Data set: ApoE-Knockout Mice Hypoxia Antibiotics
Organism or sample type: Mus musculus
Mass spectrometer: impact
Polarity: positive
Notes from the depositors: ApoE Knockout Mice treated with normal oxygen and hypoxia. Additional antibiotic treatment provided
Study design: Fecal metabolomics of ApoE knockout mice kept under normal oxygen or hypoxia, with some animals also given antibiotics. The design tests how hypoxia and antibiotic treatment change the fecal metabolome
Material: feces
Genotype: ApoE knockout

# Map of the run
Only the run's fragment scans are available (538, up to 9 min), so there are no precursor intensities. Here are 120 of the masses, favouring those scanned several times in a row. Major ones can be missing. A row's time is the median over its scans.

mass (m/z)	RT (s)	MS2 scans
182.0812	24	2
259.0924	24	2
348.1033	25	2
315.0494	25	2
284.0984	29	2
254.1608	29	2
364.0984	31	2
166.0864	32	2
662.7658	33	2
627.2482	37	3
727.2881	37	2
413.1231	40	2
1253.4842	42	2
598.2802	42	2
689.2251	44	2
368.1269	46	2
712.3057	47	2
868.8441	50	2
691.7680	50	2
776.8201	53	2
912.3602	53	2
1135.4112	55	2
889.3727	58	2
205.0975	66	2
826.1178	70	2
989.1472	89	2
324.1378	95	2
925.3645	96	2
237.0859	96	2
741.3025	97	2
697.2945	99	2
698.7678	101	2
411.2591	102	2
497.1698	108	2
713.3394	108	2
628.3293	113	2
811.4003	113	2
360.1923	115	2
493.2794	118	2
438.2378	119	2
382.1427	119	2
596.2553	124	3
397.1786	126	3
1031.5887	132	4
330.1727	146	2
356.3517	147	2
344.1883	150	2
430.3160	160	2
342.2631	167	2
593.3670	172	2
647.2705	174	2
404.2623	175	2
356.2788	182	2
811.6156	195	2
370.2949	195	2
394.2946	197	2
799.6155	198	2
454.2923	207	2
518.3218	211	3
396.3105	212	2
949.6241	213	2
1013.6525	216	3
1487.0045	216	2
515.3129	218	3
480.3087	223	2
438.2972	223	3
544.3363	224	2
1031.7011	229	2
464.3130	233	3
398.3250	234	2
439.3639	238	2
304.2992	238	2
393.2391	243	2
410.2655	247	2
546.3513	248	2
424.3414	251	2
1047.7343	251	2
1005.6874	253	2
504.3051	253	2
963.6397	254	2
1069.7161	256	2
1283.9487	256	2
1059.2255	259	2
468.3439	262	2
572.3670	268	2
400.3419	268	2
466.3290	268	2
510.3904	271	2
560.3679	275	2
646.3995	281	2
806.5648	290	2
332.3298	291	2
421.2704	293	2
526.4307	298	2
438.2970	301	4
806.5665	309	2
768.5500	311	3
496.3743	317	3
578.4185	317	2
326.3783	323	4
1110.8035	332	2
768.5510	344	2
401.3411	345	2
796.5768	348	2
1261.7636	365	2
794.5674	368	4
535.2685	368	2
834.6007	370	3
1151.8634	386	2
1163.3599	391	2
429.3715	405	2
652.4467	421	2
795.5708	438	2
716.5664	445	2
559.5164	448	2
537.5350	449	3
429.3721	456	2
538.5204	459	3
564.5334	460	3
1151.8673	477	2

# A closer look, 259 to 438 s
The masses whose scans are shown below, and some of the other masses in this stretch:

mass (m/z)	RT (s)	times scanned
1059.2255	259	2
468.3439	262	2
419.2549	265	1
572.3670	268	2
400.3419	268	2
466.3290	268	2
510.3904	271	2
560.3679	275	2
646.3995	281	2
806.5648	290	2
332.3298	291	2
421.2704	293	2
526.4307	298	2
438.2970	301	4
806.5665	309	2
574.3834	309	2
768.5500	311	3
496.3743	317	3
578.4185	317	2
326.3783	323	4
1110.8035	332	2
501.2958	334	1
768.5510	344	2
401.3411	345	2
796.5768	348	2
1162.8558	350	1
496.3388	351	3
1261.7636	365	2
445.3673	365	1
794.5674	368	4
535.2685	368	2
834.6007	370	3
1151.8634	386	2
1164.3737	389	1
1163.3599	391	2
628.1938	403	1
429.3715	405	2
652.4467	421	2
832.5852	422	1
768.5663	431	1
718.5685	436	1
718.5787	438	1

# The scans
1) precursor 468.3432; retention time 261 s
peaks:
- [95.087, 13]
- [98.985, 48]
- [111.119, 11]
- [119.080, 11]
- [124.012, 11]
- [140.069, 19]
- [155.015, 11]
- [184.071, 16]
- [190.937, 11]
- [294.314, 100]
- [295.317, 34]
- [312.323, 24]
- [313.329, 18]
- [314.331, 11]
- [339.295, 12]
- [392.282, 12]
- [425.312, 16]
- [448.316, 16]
Tentative composition C23H51NO6P+.

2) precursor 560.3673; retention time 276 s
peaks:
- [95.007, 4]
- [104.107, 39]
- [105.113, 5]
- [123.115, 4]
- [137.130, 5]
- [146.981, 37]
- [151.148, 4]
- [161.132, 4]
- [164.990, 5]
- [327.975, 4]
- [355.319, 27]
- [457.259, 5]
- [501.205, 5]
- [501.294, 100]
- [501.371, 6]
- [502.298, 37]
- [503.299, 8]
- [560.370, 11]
A weak lead: LPC 19:0, C27H56NO7P, [M+Na]+.
Fragment ions:
104.107: C5H14NO+
146.981: C2H5NaO4P+
151.148: C11H19+
161.132: C12H17+
355.319: C22H43O3+
501.294: C24H47NaO7P+
560.370: C27H56NNaO7P+ (precursor)

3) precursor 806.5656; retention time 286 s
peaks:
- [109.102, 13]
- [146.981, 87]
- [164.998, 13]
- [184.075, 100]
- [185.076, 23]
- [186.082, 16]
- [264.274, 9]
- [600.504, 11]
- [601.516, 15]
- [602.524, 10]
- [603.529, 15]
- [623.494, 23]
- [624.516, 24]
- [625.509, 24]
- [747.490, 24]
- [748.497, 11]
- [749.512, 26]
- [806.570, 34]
Probably PC 38:6, C46H80NO8P, as [M+H]+.
Fragment ions:
109.102: C8H13+
184.075: C12H10NO+
601.516: C39H69O4+
602.524: C35H73NO4P+
749.512: C43H74O8P+
806.570: C46H81NO8P+ (precursor)

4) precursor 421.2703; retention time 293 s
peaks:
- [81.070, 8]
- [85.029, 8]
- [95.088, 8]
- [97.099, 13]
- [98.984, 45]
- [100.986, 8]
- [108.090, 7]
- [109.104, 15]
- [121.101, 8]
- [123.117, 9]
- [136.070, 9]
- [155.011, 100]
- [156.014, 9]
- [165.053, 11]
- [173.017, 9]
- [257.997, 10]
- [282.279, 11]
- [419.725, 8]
Tentative composition C21H42O6P+.
Fragment ions:
81.070: C6H9+
85.029: C4H5O2+
98.984: H4O4P+
121.101: C9H13+
123.117: C9H15+
155.011: C3H8O5P+
165.053: C9H9O3+

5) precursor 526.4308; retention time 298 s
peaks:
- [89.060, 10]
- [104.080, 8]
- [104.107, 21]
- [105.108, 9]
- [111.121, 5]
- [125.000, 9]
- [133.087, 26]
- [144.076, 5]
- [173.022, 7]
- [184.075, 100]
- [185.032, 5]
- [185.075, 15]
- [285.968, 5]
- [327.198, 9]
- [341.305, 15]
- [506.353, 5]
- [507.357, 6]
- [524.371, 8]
Low-mass fragments fit 104.107 C5H14NO+, 89.060 C4H9O2+. Commonly read as 104.107 (choline), though other structures fit.

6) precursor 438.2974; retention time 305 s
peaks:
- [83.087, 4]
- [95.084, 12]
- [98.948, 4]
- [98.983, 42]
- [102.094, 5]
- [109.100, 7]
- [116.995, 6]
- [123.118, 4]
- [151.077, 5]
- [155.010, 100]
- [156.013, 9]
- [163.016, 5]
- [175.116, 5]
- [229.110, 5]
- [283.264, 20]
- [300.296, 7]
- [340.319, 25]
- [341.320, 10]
Ion formula C21H45NO6P+; adduct and structure open. This scan alone may not settle the call.
Fragment ions:
109.100: C8H13+
155.010: C3H8O5P+
163.016: C5H8O4P+
283.264: C18H35O2+

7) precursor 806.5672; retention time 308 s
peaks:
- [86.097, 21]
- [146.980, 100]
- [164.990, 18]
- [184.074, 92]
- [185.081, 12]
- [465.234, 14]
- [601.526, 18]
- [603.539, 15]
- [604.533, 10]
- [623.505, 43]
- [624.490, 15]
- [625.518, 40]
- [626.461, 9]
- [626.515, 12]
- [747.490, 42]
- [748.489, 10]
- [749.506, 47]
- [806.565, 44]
Tentative composition C46H81NO8P+.

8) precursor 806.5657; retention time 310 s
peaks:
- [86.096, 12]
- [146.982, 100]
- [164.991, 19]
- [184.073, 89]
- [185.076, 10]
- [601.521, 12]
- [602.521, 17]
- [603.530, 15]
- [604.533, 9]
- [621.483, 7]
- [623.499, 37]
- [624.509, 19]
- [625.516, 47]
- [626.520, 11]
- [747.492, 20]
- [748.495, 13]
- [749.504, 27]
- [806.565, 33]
Tentative composition C46H81NO8P+. Class: Glycerophospholipids.
Fragment ions:
86.096: C5H12N+
184.073: C5H15NO4P+
621.483: C34H70O7P+
623.499: C34H72O7P+
624.509: C37H71NO4P+
747.492: C43H72O8P+
806.565: C46H81NO8P+ (precursor)

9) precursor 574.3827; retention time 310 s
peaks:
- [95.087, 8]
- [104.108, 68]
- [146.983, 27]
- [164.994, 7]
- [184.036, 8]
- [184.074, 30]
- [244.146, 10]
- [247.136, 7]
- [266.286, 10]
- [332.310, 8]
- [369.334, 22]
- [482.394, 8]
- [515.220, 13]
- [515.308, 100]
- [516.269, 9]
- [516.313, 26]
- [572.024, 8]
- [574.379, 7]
A weak lead: LPC 20:0, C28H58NO7P, [M+Na]+.
Fragment ions:
104.108: C5H14NO+
146.983: C4H4O4P+
369.334: C23H45O3+
482.394: C25H57NO5P+
515.308: C25H49NaO7P+
574.379: C28H58NNaO7P+ (precursor)

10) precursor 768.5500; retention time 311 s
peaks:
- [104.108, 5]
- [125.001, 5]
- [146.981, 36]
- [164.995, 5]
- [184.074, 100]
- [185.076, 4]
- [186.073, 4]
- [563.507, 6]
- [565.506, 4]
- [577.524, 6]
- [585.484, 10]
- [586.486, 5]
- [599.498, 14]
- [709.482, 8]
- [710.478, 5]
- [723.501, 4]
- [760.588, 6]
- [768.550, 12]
Tentative composition C43H79NO8P+.
Fragment ions:
104.108: C5H14NO+
164.995: C4H6O5P+
184.074: C5H15NO4P+
709.482: C40H70O8P+
768.550: C43H79NO8P+ (precursor)

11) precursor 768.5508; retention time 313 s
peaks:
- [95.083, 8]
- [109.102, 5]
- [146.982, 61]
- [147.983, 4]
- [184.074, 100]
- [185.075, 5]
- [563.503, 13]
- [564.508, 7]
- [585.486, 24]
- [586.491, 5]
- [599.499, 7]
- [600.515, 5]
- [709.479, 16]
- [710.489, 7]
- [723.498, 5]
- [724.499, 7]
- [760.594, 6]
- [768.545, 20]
Tentative composition C43H79NO8P+. Class: Glycerophospholipids.
Fragment ions:
109.102: C8H13+
184.074: C5H15NO4P+
563.503: C36H67O4+
564.508: C32H71NO4P+
585.486: C38H65O4+
600.515: C42H66NO+
709.479: C40H70O8P+
723.498: C41H72O8P+
768.545: C43H79NO8P+ (precursor)

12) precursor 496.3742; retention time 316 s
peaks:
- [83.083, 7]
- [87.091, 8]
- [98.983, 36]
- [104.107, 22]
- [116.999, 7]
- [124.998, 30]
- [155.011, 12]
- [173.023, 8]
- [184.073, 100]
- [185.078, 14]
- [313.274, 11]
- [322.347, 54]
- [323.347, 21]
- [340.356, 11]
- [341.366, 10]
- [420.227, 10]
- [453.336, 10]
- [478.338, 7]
Tentative composition C25H55NO6P+. Class: Glycerophospholipids.
Fragment ions:
98.983: H4O4P+
104.107: C5H14NO+
184.073: C5H15NO4P+
313.274: C19H37O3+
322.347: C22H44N+
340.356: C22H46NO+

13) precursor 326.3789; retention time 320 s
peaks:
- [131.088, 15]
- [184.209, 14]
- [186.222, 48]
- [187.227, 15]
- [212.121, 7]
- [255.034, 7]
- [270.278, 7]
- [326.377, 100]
Tentatively Didecyl-dimethylammonium, CCCCCCCCCC[N+](C)(C)CCCCCCCCCC or a related isomer (C22H48N, [M]+).

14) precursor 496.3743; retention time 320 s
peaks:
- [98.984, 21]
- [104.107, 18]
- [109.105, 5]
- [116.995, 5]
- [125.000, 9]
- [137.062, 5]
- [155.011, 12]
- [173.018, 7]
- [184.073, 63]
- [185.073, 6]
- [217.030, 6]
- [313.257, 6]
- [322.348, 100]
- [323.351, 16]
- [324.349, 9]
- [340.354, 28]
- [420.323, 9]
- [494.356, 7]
Ion C25H55NO6P+, likely [M+H]+ of C25H54NO6P; structure open. Class: Glycerophospholipids.
Fragment ions:
98.984: H4O4P+
104.107: C5H14NO+
125.000: C2H6O4P+
155.011: C3H8O5P+
184.073: C5H15NO4P+
322.348: C22H44N+
420.323: C22H47NO4P+

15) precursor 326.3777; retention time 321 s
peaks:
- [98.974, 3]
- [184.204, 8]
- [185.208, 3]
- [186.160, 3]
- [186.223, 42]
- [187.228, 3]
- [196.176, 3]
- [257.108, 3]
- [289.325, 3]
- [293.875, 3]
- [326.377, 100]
Tentatively Didecyl-dimethylammonium, CCCCCCCCCC[N+](C)(C)CCCCCCCCCC or a related isomer (C22H48N, [M]+).

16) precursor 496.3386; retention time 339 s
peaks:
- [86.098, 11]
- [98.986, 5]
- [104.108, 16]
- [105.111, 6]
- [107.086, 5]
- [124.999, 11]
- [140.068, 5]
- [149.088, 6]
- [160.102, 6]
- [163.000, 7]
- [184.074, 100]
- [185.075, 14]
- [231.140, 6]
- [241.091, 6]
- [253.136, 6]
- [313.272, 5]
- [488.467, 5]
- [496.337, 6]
Ion formula C24H51NO7P+; adduct and structure open. Class: Glycerophospholipids. This scan alone may not settle the call.
Fragment ions:
107.086: C8H11+
163.000: CH8O7P+
184.074: C5H15NO4P+
313.272: C19H37O3+
496.337: C24H51NO7P+ (precursor)

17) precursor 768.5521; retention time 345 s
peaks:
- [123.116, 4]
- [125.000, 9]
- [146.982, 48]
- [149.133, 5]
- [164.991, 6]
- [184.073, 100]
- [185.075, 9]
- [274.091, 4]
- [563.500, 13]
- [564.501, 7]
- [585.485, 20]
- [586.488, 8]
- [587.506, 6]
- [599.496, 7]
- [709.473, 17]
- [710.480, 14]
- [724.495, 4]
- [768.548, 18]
Tentative composition C43H79NO8P+.
Fragment ions:
123.116: C9H15+
125.000: C2H6O4P+
149.133: C11H17+
184.073: C5H15NO4P+
585.485: C38H65O4+
768.548: C43H79NO8P+ (precursor)

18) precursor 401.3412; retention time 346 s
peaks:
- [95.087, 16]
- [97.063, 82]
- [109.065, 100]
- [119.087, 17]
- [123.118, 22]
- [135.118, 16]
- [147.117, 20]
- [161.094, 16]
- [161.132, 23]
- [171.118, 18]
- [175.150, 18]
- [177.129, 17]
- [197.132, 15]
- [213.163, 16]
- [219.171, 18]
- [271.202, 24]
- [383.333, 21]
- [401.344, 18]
Ion formula C27H45O2+; adduct and structure open.

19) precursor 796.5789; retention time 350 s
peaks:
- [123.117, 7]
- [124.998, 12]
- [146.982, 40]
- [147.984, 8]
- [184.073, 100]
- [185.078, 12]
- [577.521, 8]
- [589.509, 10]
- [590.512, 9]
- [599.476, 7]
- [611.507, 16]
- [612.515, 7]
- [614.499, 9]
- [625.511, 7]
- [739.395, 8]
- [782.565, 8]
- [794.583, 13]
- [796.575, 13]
Tentative composition C45H83NO8P+.
Fragment ions:
123.117: C9H15+
184.073: C5H15NO4P+
590.512: C37H68NO4+
599.476: C35H68O5P+
611.507: C43H65NO+•
612.515: C43H66NO+
782.565: C44H81NO8P+
796.575: C45H83NO8P+ (precursor)

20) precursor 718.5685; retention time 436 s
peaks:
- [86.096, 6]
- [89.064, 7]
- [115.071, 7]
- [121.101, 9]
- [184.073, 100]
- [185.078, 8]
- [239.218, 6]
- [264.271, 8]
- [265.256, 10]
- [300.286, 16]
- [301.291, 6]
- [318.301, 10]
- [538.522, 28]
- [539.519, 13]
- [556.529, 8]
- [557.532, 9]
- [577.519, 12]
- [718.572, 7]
Low-mass fragments fit 121.101 C9H13+, 86.096 C5H12N+.

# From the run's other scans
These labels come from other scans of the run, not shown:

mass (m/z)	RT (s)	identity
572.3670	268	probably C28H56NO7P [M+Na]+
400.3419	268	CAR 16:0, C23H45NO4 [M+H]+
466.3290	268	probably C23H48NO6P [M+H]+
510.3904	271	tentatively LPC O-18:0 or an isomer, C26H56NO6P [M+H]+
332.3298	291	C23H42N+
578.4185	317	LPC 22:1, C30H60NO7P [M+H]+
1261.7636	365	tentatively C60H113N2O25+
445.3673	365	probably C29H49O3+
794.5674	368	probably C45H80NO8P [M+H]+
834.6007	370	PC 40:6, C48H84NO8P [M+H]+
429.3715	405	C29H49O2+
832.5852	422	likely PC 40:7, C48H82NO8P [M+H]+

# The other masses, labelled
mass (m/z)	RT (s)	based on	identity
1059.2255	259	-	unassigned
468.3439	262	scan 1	tentatively C23H51NO6P+
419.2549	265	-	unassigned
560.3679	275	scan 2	tentatively LPC 19:0, C27H56NO7P [M+Na]+
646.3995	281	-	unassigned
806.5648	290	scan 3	likely PC 38:6, C46H80NO8P [M+H]+
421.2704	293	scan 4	tentatively C21H42O6P+
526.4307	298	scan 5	unassigned
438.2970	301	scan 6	probably C21H45NO6P+
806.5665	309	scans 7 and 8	tentatively C46H81NO8P+
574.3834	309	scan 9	tentatively LPC 20:0, C28H58NO7P [M+Na]+
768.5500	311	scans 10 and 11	tentatively C43H79NO8P+
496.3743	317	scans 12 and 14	probably C25H54NO6P [M+H]+
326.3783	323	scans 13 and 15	tentatively Didecyl-dimethylammonium or an isomer, C22H48N [M]+, usually a lab contaminant
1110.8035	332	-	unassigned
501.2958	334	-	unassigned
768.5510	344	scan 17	tentatively C43H79NO8P+
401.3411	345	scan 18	probably C27H45O2+
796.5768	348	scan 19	tentatively C45H83NO8P+
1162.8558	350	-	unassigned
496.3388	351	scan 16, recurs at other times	probably C24H51NO7P+ (perhaps background, or a peak's tail)
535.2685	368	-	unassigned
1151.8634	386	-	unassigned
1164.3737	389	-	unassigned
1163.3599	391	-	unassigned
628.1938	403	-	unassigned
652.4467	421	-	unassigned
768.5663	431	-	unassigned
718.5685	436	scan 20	unassigned
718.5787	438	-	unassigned